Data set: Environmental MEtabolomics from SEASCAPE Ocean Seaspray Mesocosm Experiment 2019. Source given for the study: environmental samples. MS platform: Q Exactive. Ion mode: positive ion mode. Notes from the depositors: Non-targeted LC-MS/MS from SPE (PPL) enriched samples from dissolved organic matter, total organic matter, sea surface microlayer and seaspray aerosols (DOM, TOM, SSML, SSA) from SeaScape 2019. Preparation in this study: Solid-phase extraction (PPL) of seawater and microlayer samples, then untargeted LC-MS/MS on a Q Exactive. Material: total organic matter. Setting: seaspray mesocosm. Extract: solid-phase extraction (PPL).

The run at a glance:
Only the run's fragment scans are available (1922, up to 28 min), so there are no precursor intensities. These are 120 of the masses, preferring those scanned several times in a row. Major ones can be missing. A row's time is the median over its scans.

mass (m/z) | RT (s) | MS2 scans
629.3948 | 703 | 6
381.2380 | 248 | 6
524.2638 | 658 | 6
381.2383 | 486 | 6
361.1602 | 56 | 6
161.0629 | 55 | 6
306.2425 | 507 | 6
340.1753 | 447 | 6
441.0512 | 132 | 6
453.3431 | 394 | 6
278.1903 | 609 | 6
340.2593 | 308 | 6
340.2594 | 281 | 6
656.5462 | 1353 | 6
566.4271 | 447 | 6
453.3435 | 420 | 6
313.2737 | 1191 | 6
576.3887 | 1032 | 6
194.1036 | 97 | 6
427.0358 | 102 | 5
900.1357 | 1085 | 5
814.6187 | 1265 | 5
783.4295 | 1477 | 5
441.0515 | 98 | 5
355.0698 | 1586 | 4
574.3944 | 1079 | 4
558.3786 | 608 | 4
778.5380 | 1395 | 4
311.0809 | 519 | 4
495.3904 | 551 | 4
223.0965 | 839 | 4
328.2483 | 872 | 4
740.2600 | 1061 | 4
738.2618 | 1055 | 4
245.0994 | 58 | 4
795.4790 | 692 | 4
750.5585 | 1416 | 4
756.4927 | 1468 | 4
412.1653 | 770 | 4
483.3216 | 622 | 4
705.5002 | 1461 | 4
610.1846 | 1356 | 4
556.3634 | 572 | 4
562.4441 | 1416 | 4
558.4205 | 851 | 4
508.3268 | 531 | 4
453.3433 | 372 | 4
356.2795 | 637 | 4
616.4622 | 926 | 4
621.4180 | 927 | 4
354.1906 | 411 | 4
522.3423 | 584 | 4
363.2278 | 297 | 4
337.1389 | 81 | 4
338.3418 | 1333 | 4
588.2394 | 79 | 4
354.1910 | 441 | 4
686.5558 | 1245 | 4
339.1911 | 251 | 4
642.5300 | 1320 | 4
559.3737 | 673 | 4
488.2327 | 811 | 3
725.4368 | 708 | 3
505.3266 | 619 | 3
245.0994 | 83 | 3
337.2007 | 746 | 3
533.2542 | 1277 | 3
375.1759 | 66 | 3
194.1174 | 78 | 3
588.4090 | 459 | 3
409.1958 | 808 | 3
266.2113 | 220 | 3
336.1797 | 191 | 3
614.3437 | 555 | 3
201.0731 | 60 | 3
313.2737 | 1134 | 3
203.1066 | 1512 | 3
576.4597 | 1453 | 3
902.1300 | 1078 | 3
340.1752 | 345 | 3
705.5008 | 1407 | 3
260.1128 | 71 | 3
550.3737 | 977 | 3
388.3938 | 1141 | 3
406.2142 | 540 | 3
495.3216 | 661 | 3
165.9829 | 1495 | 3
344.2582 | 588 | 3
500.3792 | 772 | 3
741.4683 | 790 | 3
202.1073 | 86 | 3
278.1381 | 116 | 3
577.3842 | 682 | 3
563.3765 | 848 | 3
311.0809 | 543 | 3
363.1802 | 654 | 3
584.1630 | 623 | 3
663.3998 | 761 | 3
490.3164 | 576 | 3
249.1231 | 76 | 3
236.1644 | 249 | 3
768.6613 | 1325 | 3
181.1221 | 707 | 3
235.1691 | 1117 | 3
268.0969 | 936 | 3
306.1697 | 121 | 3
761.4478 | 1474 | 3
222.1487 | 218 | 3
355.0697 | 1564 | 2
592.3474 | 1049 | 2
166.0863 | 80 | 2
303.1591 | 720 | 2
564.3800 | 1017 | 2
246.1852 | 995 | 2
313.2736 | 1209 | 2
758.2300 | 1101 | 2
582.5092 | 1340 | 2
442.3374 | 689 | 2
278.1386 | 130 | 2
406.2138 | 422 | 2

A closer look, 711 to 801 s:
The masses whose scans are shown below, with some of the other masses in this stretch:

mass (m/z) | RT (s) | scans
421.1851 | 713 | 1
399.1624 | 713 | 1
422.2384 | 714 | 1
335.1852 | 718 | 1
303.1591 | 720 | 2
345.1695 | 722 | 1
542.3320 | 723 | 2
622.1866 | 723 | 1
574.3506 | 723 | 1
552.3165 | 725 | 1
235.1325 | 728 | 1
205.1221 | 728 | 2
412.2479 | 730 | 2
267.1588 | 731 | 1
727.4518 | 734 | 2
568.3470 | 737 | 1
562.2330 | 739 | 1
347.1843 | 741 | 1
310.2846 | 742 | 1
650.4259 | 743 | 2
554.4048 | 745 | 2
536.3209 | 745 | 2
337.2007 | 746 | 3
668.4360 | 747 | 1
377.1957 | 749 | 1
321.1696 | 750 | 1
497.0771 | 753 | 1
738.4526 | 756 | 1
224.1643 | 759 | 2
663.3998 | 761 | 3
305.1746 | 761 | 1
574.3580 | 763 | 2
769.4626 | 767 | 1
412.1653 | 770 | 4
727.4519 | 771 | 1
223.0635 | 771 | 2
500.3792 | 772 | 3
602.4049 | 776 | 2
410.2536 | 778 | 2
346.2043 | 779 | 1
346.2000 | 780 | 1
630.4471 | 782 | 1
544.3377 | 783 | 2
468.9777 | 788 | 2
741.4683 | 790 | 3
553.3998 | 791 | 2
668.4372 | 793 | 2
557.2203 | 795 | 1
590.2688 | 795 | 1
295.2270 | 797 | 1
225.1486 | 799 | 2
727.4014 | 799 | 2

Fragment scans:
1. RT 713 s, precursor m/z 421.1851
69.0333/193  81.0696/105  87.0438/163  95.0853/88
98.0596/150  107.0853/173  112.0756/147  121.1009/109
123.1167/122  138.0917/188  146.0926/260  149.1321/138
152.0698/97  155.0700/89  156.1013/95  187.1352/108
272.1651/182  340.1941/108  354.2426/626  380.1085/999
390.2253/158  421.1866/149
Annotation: The ion is C22H29O8+. A better scan would help confirm this. Much of the strong signal is not assigned to this ion.

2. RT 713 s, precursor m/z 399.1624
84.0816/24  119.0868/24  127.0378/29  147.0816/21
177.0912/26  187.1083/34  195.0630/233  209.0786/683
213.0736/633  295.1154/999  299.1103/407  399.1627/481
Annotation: Ion C17H28NaO9+, likely [M+Na]+ of C17H28O9; structure open.
Peak assignments:
399.1627 C17H28NaO9+ precursor
299.1103 C12H20NaO7+
295.1154 C13H20NaO6+
213.0736 C8H14NaO5+
209.0786 C9H14NaO4+
195.0630 C8H12NaO4+
Chance of each structure for C17H28O9 [M+Na]+:
COC(=O)CC(C)OC(=O)CC(C)OC(=O)CC(C)OC(=O)CC(C)O (in silico) (20%)
not listed (80%)

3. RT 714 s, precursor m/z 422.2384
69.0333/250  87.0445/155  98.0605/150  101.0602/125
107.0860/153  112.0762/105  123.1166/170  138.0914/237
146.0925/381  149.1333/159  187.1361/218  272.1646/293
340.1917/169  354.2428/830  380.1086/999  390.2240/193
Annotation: Fragments with one fitting formula: 146.0925 C5H12N3O2+, 138.0914 C8H12NO+, 123.1166 C9H15+, 112.0762 C6H10NO+, 107.0860 C8H11+, 101.0602 C5H9O2+, 98.0605 C5H8NO+, 87.0445 C4H7O2+, 69.0333 C4H5O+.

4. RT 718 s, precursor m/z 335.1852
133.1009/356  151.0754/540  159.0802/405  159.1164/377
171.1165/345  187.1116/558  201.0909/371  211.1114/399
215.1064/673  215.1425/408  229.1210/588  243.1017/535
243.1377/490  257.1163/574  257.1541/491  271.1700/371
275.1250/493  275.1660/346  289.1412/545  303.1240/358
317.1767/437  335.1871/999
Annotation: The ion is C19H27O5+.
Peak assignments:
335.1871 C19H27O5+ precursor
271.1700 C18H23O2+ loss of CH2O2 + H2O
257.1541 C17H21O2+ loss of C2H6O3
257.1163 C16H17O3+
243.1377 C16H19O2+ loss of C3H8O3
215.1425 C15H19O+
215.1064 C14H15O2+
201.0909 C13H13O2+
187.1116 C13H15O+
171.1165 C13H15+
159.1164 C12H15+
159.0802 C11H11O+
151.0754 C9H11O2+
133.1009 C10H13+

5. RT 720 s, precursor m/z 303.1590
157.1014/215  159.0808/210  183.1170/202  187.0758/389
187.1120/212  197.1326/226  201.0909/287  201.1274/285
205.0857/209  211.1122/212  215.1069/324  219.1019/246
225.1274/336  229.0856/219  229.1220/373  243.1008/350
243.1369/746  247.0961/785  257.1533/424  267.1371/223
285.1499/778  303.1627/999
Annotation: Losses from the precursor: 2 H2O to 267.1371, CH2O2 to 257.1533, C4H8 to 247.0961, C2H4O2 to 243.1369. Fragments with one fitting formula: 157.1014 C12H13+.

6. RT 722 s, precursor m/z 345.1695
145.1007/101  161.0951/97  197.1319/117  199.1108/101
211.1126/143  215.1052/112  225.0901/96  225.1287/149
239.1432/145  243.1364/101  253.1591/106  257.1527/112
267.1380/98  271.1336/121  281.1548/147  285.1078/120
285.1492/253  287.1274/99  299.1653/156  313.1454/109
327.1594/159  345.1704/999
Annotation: The ion is C20H25O5+.
Peak assignments:
345.1704 C20H25O5+ precursor
327.1594 C20H23O4+ loss of H2O
287.1274 C17H19O4+ loss of C3H6O
285.1492 C18H21O3+ loss of C2H4O2
271.1336 C17H19O3+ loss of C3H6O2
267.1380 C18H19O2+ loss of C2H6O3
257.1527 C17H21O2+ loss of C3H4O3
253.1591 C18H21O+ loss of C2H4O4
239.1432 C17H19O+
225.0901 C15H13O2+
211.1126 C15H15O+
199.1108 C14H15O+
197.1319 C15H17+
161.0951 C11H13O+
145.1007 C11H13+

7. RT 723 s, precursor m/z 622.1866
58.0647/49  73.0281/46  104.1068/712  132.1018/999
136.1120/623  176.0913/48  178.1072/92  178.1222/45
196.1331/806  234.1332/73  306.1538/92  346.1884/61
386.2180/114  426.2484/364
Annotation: Fragments with one fitting formula: 136.1120 C9H14N+, 132.1018 C6H14NO2+, 104.1068 C5H14NO+. Commonly read as 104.1068 (choline), though other structures fit. Tentative formulas, best first: C23H38NNaO15P+ 0.46.

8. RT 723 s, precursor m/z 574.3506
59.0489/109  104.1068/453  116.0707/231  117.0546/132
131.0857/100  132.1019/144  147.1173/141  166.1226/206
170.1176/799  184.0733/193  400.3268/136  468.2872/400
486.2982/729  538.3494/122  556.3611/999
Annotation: Fragments with one fitting formula: 170.1176 C9H16NO2+, 166.1226 C10H16NO+, 147.1173 C11H15+, 132.1019 C6H14NO2+, 131.0857 C10H11+, 117.0546 C5H9O3+, 116.0707 C5H10NO2+, 104.1068 C5H14NO+, 59.0489 C3H7O+. Commonly read as 104.1068 (choline), though other structures fit.

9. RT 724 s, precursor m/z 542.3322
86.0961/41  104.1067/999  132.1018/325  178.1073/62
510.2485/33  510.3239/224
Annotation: Ion formula probably C28H48NO9+.
Peak assignments:
178.1073 C7H16NO4+
132.1018 C6H14NO2+
104.1067 C5H14NO+
86.0961 C5H12N+

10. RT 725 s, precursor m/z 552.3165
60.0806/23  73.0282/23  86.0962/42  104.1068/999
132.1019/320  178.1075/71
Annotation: The ion is best explained as C29H46NO9+.
Peak assignments:
178.1075 C7H16NO4+

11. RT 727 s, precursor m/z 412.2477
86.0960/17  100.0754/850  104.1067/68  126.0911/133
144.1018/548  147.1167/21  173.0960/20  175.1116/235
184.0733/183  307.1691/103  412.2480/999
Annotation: Ion C25H34NO4+, likely [M+H]+ of C25H33NO4; structure open.
Peak assignments:
412.2480 C25H34NO4+ precursor
307.1691 C21H23O2+
175.1116 C12H15O+
144.1018 C7H14NO2+
126.0911 C7H12NO+
104.1067 C5H14NO+
100.0754 C5H10NO+

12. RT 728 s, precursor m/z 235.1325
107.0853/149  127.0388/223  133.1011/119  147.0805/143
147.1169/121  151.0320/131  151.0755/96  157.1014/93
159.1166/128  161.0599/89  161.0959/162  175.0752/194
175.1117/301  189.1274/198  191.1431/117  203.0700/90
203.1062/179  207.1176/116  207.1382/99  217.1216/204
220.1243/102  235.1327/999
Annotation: The ion is C14H19O3+.
Peak assignments:
235.1327 C14H19O3+ precursor
217.1216 C14H17O2+ loss of H2O
207.1382 C13H19O2+ loss of CO
203.1062 C13H15O2+ loss of CH4O
191.1431 C13H19O+ loss of CO2
189.1274 C13H17O+ loss of CH2O2
175.1117 C12H15O+ loss of C2H4O2
175.0752 C11H11O2+ loss of C3H8O
161.0959 C11H13O+ loss of C3H6O2
161.0599 C10H9O2+ loss of C4H10O
159.1166 C12H15+ loss of C2H4O3
157.1014 C12H13+ loss of C2H6O3
151.0755 C9H11O2+ loss of C5H8O
147.1169 C11H15+ loss of C3H4O3
147.0805 C10H11O+ loss of C4H8O2
133.1011 C10H13+
127.0388 C6H7O3+
107.0853 C8H11+

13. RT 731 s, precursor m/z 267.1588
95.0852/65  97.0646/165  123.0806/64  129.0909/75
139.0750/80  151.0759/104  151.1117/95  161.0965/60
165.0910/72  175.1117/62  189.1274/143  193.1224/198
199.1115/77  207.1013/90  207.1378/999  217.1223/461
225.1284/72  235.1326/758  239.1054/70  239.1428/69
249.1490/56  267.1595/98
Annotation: Ion C15H23O4+, likely [M+H]+ of C15H22O4; structure open.
Peak assignments:
267.1595 C15H23O4+ precursor
249.1490 C15H21O3+ loss of H2O
235.1326 C14H19O3+ loss of CH4O
217.1223 C14H17O2+
207.1378 C13H19O2+ loss of C2H4O2
207.1013 C12H15O3+ loss of C3H8O
199.1115 C14H15O+
193.1224 C12H17O2+ loss of C3H6O2
189.1274 C13H17O+ loss of C2H6O3
175.1117 C12H15O+ loss of C3H8O3
165.0910 C10H13O2+
161.0965 C11H13O+
151.1117 C10H15O+
151.0759 C9H11O2+
139.0750 C8H11O2+
129.0909 C7H13O2+
123.0806 C8H11O+
97.0646 C6H9O+
95.0852 C7H11+

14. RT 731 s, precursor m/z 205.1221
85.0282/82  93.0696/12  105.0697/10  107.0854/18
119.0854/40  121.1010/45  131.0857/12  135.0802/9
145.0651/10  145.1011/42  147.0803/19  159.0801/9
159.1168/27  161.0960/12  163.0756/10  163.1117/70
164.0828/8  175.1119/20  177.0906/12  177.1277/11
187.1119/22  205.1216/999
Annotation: The ion is C13H17O2+.
Peak assignments:
205.1216 C13H17O2+ precursor
187.1119 C13H15O+ loss of H2O
177.1277 C12H17O+ loss of CO
177.0906 C11H13O2+ loss of C2H4
175.1119 C12H15O+ loss of CH2O
164.0828 C10H12O2+•
163.1117 C11H15O+ loss of C2H2O
163.0756 C10H11O2+ loss of C3H6
161.0960 C11H13O+ loss of C2H4O
159.1168 C12H15+ loss of CH2O2
159.0801 C11H11O+ loss of C2H6O
147.0803 C10H11O+ loss of C3H6O
145.1011 C11H13+ loss of C2H4O2
145.0651 C10H9O+ loss of C3H8O
135.0802 C9H11O+ loss of C4H6O
131.0857 C10H11+ loss of C3H6O2
121.1010 C9H13+ loss of C4H4O2
119.0854 C9H11+ loss of C4H6O2
107.0854 C8H11+ loss of C5H6O2
105.0697 C8H9+
93.0696 C7H9+
85.0282 C4H5O2+

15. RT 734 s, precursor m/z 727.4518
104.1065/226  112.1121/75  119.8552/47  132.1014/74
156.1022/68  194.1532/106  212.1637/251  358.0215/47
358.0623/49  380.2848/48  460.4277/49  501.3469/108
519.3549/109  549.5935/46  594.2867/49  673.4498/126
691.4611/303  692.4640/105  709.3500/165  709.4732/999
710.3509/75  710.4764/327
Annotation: Ion formula probably C41H63N2O9+. A better scan would help confirm this.

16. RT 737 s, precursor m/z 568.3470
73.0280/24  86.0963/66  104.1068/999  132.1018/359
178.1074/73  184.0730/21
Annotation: Tentative formulas, best first: C30H50NO9+ 0.76. Under C30H50NO9+: assigned product ions: 178.1074 C7H16NO4+, 132.1018 C6H14NO2+, 104.1068 C5H14NO+, 86.0963 C5H12N+.

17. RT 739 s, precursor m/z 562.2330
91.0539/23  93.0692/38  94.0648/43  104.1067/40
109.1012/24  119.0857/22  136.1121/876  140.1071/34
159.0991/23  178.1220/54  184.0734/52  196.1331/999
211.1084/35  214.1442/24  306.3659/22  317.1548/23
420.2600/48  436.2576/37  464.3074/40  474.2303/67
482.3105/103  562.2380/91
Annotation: Fragments with one fitting formula: 136.1121 C9H14N+.

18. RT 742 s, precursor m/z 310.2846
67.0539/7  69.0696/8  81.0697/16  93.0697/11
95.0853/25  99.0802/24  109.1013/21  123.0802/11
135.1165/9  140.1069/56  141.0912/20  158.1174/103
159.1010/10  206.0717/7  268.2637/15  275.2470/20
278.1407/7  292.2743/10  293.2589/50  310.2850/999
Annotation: Losses from the precursor: NH3 to 293.2589, H2O + NH3 to 275.2470. Fragments with one fitting formula: 140.1069 C8H14NO+, 135.1165 C10H15+, 123.0802 C8H11O+, 109.1013 C8H13+, 99.0802 C6H11O+, 95.0853 C7H11+, 93.0697 C7H9+, 81.0697 C6H9+, 69.0696 C5H9+, 67.0539 C5H7+.

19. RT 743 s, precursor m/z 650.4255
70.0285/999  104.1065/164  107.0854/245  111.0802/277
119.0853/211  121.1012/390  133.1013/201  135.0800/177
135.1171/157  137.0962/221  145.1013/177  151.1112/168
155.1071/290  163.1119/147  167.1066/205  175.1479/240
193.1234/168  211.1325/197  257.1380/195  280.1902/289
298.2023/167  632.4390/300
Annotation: The ion is C36H60NO9+.
Peak assignments:
280.1902 C16H26NO3+
257.1380 C13H21O5+
211.1325 C12H19O3+
175.1479 C13H19+
167.1066 C10H15O2+
163.1119 C11H15O+
155.1071 C9H15O2+
151.1112 C10H15O+
145.1013 C11H13+
137.0962 C9H13O+
135.1171 C10H15+
135.0800 C9H11O+
133.1013 C10H13+
121.1012 C9H13+
119.0853 C9H11+
111.0802 C7H11O+
107.0854 C8H11+
104.1065 C5H14NO+
70.0285 C3H4NO+

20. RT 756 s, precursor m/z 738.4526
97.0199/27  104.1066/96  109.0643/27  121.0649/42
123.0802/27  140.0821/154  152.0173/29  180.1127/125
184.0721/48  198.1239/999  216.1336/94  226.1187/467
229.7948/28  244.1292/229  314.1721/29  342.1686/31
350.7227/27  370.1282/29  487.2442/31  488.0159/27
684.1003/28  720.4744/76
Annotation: Fragments with one fitting formula: 140.0821 C6H10N3O+, 104.1066 C5H14NO+.

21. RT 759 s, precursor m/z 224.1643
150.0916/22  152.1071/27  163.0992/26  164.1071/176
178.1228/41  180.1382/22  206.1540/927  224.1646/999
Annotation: Ion C13H22NO2+, likely [M+H]+ of C13H21NO2; structure open.
Peak assignments:
224.1646 C13H22NO2+ precursor
206.1540 C13H20NO+ loss of H2O
178.1228 C11H16NO+ loss of C2H6O
164.1071 C10H14NO+ loss of C3H8O

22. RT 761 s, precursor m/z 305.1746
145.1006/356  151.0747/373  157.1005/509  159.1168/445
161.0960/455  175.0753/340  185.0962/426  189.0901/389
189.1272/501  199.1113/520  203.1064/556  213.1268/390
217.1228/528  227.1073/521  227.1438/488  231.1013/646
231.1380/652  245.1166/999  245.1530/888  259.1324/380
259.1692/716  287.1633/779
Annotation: The ion is C18H25O4+.
Peak assignments:
287.1633 C18H23O3+ loss of H2O
259.1692 C17H23O2+ loss of CH2O2
259.1324 C16H19O3+ loss of C2H6O
245.1530 C16H21O2+ loss of C2H4O2
245.1166 C15H17O3+ loss of C3H8O
231.1380 C15H19O2+ loss of C3H6O2
231.1013 C14H15O3+ loss of C4H10O
227.1438 C16H19O+ loss of C2H6O3
227.1073 C15H15O2+
217.1228 C14H17O2+ loss of C4H8O2
213.1268 C15H17O+ loss of C3H8O3
203.1064 C13H15O2+
199.1113 C14H15O+
189.1272 C13H17O+
189.0901 C12H13O2+
185.0962 C13H13O+
175.0753 C11H11O2+
161.0960 C11H13O+
159.1168 C12H15+
157.1005 C12H13+
151.0747 C9H11O2+
145.1006 C11H13+

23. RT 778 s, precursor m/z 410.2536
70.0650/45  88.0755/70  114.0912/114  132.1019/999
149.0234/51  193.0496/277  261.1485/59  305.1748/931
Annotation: The ion is C22H36NO6+. Likely class: Benzene and substituted derivatives.
Peak assignments:
305.1748 C18H25O4+
261.1485 C16H21O3+
193.0496 C10H9O4+
149.0234 C8H5O3+
132.1019 C6H14NO2+
114.0912 C6H12NO+
88.0755 C4H10NO+
70.0650 C4H8N+

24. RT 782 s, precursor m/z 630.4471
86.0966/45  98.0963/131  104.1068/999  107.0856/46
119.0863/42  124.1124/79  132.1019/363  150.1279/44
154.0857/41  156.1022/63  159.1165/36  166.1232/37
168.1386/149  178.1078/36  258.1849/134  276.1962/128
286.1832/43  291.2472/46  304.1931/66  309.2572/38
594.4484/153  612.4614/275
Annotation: Ion formula probably C36H60N3O6+. A better scan would help confirm this.
Peak assignments:
276.1962 C17H26NO2+
258.1849 C17H24NO+
168.1386 C10H18NO+
156.1022 C8H14NO2+
154.0857 C8H12NO2+
150.1279 C10H16N+
132.1019 C6H14NO2+
124.1124 C8H14N+
119.0863 C9H11+
107.0856 C8H11+
104.1068 C5H14NO+
98.0963 C6H12N+
86.0966 C5H12N+

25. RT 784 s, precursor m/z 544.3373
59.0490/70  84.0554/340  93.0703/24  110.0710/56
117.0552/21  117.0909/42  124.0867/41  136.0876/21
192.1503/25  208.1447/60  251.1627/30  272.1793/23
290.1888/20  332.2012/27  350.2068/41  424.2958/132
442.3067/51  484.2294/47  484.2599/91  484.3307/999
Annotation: Ion formula probably C30H46N3O6+.
Peak assignments:
484.3307 C29H44N2O4+•
442.3067 C26H40N3O3+
424.2958 C26H38N3O2+
350.2068 C18H28N3O4+
208.1447 C11H18N3O+
124.0867 C6H10N3+
117.0909 C6H13O2+
110.0710 C5H8N3+
84.0554 C3H6N3+
59.0490 C3H7O+

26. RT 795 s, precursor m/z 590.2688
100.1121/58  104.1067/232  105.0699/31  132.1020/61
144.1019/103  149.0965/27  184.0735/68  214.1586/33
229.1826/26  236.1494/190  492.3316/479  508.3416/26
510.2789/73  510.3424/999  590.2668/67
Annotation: Fragments with one fitting formula: 144.1019 C7H14NO2+, 132.1020 C6H14NO2+, 104.1067 C5H14NO+, 100.1121 C6H14N+. Commonly read as 104.1067 (choline), though other structures fit.

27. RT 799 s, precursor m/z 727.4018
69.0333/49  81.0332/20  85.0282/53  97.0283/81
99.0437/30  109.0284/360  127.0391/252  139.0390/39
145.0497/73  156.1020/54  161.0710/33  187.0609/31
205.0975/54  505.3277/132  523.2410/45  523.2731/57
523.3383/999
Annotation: Fragments with one fitting formula: 156.1020 C8H14NO2+, 145.0497 C6H9O4+, 127.0391 C6H7O3+, 109.0284 C6H5O2+, 97.0283 C5H5O2+, 85.0282 C4H5O2+. Tentative formulas, best first: C36H59N2O13+ 0.13.

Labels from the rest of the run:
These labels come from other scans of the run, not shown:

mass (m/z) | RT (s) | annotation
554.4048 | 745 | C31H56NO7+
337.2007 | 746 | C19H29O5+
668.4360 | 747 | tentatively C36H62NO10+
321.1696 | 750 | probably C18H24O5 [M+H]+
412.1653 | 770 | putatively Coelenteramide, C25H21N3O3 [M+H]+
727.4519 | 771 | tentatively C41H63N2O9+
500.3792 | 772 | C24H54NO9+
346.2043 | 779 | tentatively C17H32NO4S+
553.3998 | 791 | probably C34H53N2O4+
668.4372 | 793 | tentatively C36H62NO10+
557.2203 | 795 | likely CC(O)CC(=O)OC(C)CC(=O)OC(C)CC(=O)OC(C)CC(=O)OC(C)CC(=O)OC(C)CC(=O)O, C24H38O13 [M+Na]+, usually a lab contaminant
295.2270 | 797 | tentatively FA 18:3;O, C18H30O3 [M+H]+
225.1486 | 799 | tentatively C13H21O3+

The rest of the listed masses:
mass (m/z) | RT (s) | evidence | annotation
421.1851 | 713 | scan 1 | probably C22H29O8+ (the spectrum may be mixed)
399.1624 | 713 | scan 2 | probably C17H28O9 [M+Na]+
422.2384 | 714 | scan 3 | unlabelled
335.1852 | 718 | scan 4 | C19H27O5+
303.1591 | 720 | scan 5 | unlabelled
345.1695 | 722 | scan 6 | C20H25O5+
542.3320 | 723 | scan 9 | tentatively C28H48NO9+
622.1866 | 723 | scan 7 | unlabelled
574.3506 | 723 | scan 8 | unlabelled
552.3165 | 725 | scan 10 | C29H46NO9+
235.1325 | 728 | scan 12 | C14H19O3+
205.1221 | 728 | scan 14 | C13H17O2+
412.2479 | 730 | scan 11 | probably C25H33NO4 [M+H]+
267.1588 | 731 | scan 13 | probably C15H22O4 [M+H]+
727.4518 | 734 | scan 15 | tentatively C41H63N2O9+
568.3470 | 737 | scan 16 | unlabelled
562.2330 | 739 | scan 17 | unlabelled
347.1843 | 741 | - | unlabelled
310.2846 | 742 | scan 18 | unlabelled
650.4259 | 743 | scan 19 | C36H60NO9+
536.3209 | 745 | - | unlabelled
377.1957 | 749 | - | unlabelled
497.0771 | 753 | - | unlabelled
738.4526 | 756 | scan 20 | unlabelled
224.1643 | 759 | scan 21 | probably C13H21NO2 [M+H]+
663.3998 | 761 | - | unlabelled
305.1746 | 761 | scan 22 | C18H25O4+
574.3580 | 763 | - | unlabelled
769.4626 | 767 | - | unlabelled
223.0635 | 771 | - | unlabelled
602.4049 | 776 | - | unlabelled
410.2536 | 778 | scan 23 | C22H36NO6+
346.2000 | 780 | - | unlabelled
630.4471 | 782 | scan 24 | tentatively C36H60N3O6+
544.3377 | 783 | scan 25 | tentatively C30H46N3O6+
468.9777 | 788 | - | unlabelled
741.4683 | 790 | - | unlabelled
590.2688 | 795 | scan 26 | unlabelled
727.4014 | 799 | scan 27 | unlabelled